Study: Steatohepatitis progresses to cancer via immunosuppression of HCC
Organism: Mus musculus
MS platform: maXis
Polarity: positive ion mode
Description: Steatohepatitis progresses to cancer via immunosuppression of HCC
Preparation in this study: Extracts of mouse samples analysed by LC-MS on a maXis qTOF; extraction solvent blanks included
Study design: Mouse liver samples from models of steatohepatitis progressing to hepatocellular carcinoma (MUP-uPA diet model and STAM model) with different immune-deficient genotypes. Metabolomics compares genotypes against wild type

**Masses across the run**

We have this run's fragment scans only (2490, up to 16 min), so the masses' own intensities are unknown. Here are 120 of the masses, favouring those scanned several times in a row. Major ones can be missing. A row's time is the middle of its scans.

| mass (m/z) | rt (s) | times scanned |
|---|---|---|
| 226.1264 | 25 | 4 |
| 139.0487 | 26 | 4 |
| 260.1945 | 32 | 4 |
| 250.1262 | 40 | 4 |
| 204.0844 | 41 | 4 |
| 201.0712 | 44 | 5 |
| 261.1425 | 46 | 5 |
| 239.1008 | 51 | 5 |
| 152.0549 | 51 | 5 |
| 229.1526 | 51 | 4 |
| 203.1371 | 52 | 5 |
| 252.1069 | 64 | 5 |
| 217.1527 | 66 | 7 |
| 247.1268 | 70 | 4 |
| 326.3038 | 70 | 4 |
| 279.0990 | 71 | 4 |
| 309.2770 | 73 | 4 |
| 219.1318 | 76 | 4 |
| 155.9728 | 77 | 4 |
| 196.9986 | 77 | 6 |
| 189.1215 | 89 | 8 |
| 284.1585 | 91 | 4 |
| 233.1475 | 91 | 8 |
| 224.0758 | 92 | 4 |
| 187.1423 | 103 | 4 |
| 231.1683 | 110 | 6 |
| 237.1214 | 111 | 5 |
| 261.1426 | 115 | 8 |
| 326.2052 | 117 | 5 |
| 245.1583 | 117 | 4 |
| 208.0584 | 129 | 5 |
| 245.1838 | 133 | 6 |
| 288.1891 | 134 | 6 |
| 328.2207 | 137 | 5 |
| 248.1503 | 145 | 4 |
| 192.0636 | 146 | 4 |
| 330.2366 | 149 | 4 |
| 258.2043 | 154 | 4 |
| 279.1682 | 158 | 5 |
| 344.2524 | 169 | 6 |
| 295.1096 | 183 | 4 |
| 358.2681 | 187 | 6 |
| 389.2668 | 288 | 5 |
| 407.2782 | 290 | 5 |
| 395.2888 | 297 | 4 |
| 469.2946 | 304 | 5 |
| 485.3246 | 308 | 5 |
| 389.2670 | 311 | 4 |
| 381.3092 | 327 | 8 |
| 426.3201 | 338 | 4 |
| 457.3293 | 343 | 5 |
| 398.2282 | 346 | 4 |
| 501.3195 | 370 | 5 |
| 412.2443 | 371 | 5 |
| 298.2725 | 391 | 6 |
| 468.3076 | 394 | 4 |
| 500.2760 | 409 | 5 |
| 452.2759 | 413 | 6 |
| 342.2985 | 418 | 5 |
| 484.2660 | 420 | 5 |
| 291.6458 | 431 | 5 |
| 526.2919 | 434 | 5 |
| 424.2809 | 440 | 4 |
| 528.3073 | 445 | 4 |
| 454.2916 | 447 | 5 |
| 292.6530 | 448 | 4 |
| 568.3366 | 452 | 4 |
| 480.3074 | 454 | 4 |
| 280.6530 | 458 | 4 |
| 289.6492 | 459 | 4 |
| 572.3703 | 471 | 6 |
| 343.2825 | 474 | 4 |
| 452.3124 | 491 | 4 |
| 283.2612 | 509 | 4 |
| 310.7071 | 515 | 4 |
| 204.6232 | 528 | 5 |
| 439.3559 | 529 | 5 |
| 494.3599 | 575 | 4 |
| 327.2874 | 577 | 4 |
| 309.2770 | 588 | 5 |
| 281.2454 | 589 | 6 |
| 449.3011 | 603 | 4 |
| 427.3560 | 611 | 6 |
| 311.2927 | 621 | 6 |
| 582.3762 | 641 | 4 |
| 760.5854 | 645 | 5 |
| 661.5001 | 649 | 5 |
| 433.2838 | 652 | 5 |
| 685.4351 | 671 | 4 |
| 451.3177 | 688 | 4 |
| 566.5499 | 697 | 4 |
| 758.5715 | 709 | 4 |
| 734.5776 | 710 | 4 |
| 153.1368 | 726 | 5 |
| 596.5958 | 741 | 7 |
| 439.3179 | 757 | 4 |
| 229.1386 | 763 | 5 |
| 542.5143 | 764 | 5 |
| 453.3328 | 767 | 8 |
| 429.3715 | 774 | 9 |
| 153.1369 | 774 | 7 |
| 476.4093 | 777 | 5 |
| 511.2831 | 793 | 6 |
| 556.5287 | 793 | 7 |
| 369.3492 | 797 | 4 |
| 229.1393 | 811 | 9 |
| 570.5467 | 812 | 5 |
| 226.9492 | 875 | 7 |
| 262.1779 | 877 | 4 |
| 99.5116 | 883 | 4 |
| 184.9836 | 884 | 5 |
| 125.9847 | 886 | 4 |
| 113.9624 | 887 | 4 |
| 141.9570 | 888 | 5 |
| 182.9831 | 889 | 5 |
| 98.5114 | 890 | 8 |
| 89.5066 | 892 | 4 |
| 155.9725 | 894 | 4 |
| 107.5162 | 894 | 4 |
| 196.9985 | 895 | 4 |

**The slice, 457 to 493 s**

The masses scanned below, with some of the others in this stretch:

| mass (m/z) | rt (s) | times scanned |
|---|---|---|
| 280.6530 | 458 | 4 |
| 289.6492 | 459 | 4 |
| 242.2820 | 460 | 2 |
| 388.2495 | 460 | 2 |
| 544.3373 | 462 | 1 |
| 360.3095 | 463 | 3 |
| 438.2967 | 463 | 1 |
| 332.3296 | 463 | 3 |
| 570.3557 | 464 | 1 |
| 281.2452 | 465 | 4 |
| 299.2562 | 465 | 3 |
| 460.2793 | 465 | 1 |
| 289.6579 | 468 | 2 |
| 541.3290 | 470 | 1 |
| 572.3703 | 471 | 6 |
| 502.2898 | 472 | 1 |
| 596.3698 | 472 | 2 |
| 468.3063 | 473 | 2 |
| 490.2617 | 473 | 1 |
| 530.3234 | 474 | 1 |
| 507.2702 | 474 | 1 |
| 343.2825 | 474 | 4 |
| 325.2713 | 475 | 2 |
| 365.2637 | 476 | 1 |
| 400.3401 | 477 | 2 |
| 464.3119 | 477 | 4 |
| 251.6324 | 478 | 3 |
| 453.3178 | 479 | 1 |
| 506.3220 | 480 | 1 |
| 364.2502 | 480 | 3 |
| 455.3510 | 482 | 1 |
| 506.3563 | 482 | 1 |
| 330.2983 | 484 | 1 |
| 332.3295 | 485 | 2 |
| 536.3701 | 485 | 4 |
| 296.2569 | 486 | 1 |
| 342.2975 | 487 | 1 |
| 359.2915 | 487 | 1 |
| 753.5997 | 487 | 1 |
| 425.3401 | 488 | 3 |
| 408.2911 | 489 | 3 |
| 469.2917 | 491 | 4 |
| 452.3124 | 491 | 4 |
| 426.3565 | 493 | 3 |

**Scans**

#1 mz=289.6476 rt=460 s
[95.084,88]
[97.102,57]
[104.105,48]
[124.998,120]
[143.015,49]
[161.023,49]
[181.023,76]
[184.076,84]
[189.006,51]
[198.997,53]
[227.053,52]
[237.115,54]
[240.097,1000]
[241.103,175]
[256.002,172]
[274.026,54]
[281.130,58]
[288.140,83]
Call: Formula: undetermined. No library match.

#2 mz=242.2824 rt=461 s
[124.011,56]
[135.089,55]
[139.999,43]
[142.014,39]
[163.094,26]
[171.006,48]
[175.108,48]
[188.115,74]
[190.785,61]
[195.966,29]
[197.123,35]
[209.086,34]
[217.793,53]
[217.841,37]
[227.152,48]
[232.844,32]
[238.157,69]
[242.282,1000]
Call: Best ion formula, uncertain: C16H36N+. This scan alone may not settle the call.

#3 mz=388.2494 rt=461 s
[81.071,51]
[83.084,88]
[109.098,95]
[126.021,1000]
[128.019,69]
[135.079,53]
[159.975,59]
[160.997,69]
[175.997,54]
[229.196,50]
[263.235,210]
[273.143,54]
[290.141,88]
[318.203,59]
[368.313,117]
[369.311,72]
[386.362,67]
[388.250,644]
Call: Likely formula C20H37NO4S ([M+H]+, ion C20H38NO4S+). Confidence 0.98.
Annotated peaks:
388.250 C20H38NO4S+ precursor
290.141 C13H24NO4S+ (C7H14 lost)
263.235 C18H31O+
229.196 C14H29S+
135.079 C9H11O+
126.021 C2H8NO3S+
83.084 C6H11+

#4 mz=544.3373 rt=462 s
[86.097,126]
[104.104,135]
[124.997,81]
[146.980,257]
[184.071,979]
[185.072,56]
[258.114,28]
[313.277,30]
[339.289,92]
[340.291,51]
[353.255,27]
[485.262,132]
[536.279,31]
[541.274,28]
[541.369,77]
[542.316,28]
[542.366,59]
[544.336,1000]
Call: Ion formula C26H52NNaO7P+; adduct and structure open. Confidence 0.95.
Annotated peaks:
544.336 C26H52NNaO7P+ precursor
485.262 C23H43NaO7P+ (C3H9N lost)
146.980 C2H5NaO4P+

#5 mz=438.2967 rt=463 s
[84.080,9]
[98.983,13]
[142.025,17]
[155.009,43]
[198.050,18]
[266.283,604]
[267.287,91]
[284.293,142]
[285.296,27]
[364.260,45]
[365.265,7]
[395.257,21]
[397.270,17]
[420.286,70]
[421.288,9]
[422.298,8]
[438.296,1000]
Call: [M+H]+ of LPE O-16:1, C21H44NO6P; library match, given at the level the spectrum supports.
Annotated peaks:
438.296 C21H45NO6P+ precursor
420.286 C21H43NO5P+ (H2O lost)
364.260 C18H39NO4P+ (C3H6O2 lost)
284.293 C18H38NO+
266.283 C18H36N+
198.050 C5H13NO5P+
155.009 C3H8O5P+
142.025 C2H9NO4P+
98.983 H4O4P+
84.080 C5H10N+

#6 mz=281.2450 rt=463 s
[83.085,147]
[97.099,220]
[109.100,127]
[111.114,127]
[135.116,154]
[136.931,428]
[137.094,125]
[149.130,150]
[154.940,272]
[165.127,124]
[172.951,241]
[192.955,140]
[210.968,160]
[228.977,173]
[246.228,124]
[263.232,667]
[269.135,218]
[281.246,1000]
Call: Best ion formula, uncertain: C18H33O2+.

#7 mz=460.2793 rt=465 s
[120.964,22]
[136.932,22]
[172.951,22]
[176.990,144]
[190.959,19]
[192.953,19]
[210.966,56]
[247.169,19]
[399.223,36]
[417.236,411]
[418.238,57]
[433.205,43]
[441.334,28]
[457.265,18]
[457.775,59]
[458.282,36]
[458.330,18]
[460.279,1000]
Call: Elutes with scan 5, and the two masses fit one molecule, C21H44NO6P, as [M+H]+ there and [M+Na]+ here. So this ion is probably C21H44NNaO6P+.
Annotated peaks:
460.279 C21H44NNaO6P+ precursor
417.236 C19H39NaO6P+ (C2H5N lost)
399.223 C19H37NaO5P+ (C2H7NO lost)
176.990 C3H7NaO5P+

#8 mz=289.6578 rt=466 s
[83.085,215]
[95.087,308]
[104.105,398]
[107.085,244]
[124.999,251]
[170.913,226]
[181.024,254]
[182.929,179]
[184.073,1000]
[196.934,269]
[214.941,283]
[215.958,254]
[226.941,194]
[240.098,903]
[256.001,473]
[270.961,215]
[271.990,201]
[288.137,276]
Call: Small ions: 83.085 C6H11+. Formula: undetermined. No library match.

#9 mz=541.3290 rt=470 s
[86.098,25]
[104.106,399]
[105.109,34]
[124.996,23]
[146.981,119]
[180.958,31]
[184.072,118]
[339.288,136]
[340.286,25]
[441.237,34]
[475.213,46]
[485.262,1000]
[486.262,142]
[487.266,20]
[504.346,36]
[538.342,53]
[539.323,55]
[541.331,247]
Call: Precursor loses C4H8 to 485.262. Small ions: 104.106 C5H14NO+. Often a marker: 104.106 (choline); isomers are possible. Formula: undetermined. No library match.

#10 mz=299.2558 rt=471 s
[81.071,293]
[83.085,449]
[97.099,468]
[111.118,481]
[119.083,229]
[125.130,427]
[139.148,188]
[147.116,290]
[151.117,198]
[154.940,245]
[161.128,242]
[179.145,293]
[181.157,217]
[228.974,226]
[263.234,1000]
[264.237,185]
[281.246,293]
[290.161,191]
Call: Best ion formula, uncertain: C18H35O3+. Some main peaks are unassigned, so the spectrum may be mixed.

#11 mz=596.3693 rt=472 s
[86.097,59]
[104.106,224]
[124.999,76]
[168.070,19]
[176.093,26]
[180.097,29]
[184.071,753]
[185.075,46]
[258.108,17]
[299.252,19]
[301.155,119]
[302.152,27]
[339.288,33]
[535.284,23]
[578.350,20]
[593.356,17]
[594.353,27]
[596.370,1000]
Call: Lipid LPC 24:6 (C32H54NO7P, [M+H]+); chains and positions are not fixed. Confidence 0.95.
Annotated peaks:
596.370 C32H55NO7P+ precursor
339.288 C21H39O3+
184.071 C5H15NO4P+
124.999 C2H6O4P+
104.106 C5H14NO+
86.097 C5H12N+

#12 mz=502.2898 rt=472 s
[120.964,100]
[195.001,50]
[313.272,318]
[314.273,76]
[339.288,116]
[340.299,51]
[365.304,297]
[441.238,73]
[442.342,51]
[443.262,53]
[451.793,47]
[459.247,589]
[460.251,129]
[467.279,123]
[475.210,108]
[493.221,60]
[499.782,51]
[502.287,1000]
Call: Tentatively the lipid LPE 18:1 (C23H46NO7P, [M+Na]+). Confidence 0.67.
Annotated peaks:
502.287 C23H46NNaO7P+ precursor
459.247 C21H41NaO7P+ (C2H5N lost)
339.288 C21H39O3+
313.272 C19H37O3+
195.001 C3H9NaO6P+

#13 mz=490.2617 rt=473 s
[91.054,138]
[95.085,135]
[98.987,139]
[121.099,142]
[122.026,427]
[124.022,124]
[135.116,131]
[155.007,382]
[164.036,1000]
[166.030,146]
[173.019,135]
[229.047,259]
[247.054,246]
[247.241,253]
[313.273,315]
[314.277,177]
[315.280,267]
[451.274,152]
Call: Small ions: 135.116 C10H15+, 95.085 C7H11+, 91.054 C7H7+. Formula: undetermined. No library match.

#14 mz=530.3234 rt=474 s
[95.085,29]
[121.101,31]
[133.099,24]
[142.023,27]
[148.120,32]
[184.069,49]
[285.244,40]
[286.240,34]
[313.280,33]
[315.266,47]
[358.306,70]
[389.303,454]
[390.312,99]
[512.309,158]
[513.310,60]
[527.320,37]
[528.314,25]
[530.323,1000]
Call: Ion formula C27H49NO7P+; adduct and structure open. Confidence 0.99. Class: Glycerophospholipids.
Annotated peaks:
530.323 C27H49NO7P+ precursor
512.309 C27H47NO6P+ (H2O lost)
390.312 C21H45NO3P+
389.303 C25H41O3+
358.306 C24H40NO+
315.266 C22H35O+
133.099 C10H13+
121.101 C9H13+
95.085 C7H11+

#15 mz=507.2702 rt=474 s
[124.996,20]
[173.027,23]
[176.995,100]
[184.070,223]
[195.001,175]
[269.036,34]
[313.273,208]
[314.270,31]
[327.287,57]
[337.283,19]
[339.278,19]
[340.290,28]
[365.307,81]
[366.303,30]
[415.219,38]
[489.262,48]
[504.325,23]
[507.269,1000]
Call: Formula: undetermined. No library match.

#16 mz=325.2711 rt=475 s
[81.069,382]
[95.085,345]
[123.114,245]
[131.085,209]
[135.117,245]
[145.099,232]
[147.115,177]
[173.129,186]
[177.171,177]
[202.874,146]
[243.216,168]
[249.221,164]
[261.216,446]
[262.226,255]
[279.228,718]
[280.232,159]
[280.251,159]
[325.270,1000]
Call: Best ion formula, uncertain: C20H37O3+.

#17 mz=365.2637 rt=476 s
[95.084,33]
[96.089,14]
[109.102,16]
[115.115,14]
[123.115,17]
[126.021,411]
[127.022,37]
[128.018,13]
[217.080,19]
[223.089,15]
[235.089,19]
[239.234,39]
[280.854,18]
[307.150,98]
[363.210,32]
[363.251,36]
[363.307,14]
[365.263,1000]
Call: Best ion formula, uncertain: C20H38NaO4+. Another ion of the same compound would help confirm this.

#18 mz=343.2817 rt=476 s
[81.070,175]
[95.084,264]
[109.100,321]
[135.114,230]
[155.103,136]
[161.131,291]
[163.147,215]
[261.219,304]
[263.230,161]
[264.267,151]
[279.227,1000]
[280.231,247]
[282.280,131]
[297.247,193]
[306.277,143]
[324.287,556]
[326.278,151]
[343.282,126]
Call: Best ion formula, uncertain: C20H39O4+. Some main peaks are unassigned, so the spectrum may be mixed.

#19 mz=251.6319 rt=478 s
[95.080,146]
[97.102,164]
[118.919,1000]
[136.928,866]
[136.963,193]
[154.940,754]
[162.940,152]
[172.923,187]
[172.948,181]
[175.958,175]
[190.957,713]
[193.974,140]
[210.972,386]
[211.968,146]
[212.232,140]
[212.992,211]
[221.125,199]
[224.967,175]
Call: Likely inorganic or metal-containing ion. This scan alone may not settle the call. Confidence 0.77.

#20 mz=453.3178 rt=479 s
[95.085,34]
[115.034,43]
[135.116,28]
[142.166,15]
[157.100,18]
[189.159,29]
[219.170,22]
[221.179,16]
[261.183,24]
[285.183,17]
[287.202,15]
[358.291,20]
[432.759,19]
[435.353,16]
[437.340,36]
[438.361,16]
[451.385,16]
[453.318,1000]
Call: Best ion formula, uncertain: C24H46NaO6+.

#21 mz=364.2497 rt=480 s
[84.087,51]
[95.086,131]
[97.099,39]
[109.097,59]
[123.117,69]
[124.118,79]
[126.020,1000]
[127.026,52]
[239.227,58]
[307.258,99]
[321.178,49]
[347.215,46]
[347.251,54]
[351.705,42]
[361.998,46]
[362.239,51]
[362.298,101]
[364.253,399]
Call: [M+H]+ of C18H37NO4S; probably Tau-C16:0, CCCCCCCCCCCCCCCC(=O)NCCS(=O)(=O)O or a near isomer. Confidence 0.74.
Annotated peaks:
126.020 C2H8NO3S+
Possible structures for C18H37NO4S [M+H]+ (probability):
Tau-C16:0, CCCCCCCCCCCCCCCC(=O)NCCS(=O)(=O)O (0.28)
something else (0.72)

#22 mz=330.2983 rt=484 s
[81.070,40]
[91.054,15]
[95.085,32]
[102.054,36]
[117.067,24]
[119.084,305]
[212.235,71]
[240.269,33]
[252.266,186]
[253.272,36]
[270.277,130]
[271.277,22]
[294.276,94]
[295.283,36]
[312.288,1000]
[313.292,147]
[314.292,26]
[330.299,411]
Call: Tentatively the lipid Cer 19:0;O2 (C19H39NO3, [M+H]+). Confidence 0.64.
Annotated peaks:
330.299 C19H40NO3+ precursor
312.288 C19H38NO2+ (H2O lost)
294.276 C19H36NO+ (2 H2O lost)
270.277 C17H36NO+ (C2H4O2 lost)
252.266 C17H34N+ (C2H6O3 lost)
212.235 C14H30N+
119.084 C9H11+

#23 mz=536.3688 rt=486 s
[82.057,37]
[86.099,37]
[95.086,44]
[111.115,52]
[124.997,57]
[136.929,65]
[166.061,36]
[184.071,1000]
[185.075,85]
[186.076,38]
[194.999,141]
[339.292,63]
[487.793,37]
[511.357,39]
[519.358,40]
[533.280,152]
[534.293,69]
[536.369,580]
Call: Likely formula C27H54NO7P ([M+H]+, ion C27H55NO7P+). Confidence 0.89.
Annotated peaks:
536.369 C27H55NO7P+ precursor
184.071 C5H15NO4P+
111.115 C8H15+
95.086 C7H11+

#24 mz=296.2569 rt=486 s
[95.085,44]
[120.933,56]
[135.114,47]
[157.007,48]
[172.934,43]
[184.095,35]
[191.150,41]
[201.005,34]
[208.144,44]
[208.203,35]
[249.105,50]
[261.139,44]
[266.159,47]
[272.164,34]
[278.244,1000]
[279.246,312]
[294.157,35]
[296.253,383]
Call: Likely formula C18H33NO2 ([M+H]+, ion C18H34NO2+). Confidence 0.79.
Annotated peaks:
296.253 C18H34NO2+ precursor
278.244 C18H32NO+ (H2O lost)
95.085 C7H11+

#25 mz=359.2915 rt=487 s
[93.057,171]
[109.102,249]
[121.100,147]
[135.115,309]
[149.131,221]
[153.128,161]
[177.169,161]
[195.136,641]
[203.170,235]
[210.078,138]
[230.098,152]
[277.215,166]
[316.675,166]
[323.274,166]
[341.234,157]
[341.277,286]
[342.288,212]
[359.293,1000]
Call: Ion formula C24H39O2+; adduct and structure open. This scan alone may not settle the call.

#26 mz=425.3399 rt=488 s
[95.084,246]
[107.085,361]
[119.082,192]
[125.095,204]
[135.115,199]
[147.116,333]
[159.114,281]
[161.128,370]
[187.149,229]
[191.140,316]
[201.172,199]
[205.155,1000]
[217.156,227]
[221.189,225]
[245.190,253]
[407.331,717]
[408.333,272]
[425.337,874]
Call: Likely formula C29H44O2 ([M+H]+, ion C29H45O2+). Confidence 0.73.
Annotated peaks:
425.337 C29H45O2+ precursor
221.189 C15H25O+
217.156 C15H21O+
205.155 C14H21O+
159.114 C12H15+
147.116 C11H15+
135.115 C10H15+
125.095 C8H13O+
107.085 C8H11+
95.084 C7H11+

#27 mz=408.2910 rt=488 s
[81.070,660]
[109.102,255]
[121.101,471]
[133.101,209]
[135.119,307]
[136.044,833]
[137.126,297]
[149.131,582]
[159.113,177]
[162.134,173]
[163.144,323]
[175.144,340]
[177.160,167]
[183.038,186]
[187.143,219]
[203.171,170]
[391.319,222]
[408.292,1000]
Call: Best ion formula, uncertain: C24H42NO2S+.

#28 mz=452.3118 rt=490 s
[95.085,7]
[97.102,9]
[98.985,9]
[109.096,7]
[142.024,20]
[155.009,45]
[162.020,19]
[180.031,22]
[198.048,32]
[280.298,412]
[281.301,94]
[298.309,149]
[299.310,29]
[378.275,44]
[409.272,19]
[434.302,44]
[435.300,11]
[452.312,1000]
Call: Tentatively the lipid LPE O-17:1 (C22H46NO6P, [M+H]+). Confidence 0.62.
Annotated peaks:
452.312 C22H47NO6P+ precursor
434.302 C22H45NO5P+ (H2O lost)
378.275 C19H41NO4P+ (C3H6O2 lost)
298.309 C19H40NO+
280.298 C19H38N+
155.009 C3H8O5P+

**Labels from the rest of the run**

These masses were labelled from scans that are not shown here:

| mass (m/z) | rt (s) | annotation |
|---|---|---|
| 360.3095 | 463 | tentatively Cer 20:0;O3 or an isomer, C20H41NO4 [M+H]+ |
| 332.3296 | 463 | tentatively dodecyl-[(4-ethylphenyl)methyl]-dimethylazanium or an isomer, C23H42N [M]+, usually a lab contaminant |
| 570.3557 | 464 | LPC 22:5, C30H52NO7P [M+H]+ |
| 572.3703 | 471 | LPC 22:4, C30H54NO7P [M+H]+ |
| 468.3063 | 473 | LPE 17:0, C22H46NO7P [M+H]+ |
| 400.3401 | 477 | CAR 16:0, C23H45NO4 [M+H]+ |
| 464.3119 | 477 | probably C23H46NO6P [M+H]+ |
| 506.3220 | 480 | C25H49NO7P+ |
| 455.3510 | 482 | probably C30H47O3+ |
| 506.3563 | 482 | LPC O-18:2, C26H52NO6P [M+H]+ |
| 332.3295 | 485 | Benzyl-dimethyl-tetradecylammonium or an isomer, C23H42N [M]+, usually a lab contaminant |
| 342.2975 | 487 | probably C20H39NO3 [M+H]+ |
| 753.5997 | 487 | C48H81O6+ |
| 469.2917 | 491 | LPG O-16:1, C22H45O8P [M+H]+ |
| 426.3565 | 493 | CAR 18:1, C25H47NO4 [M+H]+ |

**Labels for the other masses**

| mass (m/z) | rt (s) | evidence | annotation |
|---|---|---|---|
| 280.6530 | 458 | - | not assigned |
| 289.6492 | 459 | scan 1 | not assigned |
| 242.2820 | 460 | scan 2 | tentatively C16H36N+ |
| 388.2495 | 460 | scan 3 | probably C20H37NO4S [M+H]+ |
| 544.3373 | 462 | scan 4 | C26H52NNaO7P+ |
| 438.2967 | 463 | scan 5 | putatively LPE O-16:1, C21H44NO6P [M+H]+ |
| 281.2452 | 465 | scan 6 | tentatively C18H33O2+ |
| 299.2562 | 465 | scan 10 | tentatively C18H35O3+ (the spectrum may be mixed) |
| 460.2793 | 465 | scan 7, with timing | probably [M+Na]+ of the molecule that gives 438.2967 (putatively LPE O-16:1) |
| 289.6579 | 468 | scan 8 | not assigned |
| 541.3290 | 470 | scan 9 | not assigned |
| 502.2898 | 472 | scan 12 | tentatively LPE 18:1, C23H46NO7P [M+Na]+ |
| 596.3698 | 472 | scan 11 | LPC 24:6, C32H54NO7P [M+H]+ |
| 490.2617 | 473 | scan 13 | not assigned |
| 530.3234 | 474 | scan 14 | C27H49NO7P+ |
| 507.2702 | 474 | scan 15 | not assigned |
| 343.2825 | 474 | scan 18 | tentatively C20H39O4+ (the spectrum may be mixed) |
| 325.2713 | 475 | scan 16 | tentatively C20H37O3+ |
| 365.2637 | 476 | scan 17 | tentatively C20H38NaO4+ |
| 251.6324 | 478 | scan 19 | probably an inorganic or metal-containing ion |
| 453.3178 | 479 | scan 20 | tentatively C24H46NaO6+ |
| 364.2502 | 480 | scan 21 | likely Tau-C16:0 or an isomer, C18H37NO4S [M+H]+ |
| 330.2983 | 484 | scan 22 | tentatively Cer 19:0;O2, C19H39NO3 [M+H]+ |
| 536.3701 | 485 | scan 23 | probably C27H54NO7P [M+H]+ |
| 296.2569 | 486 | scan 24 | probably C18H33NO2 [M+H]+ |
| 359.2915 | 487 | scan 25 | probably C24H39O2+ |
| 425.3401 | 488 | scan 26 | probably C29H44O2 [M+H]+ |
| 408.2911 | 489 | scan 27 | tentatively C24H42NO2S+ |
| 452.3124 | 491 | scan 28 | tentatively LPE O-17:1, C22H46NO6P [M+H]+ |

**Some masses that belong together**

- At 463 s, 2 masses probably come from one molecule, putatively LPE O-16:1 (C21H44NO6P): 438.2967 [M+H]+ and 460.2793 [M+Na]+.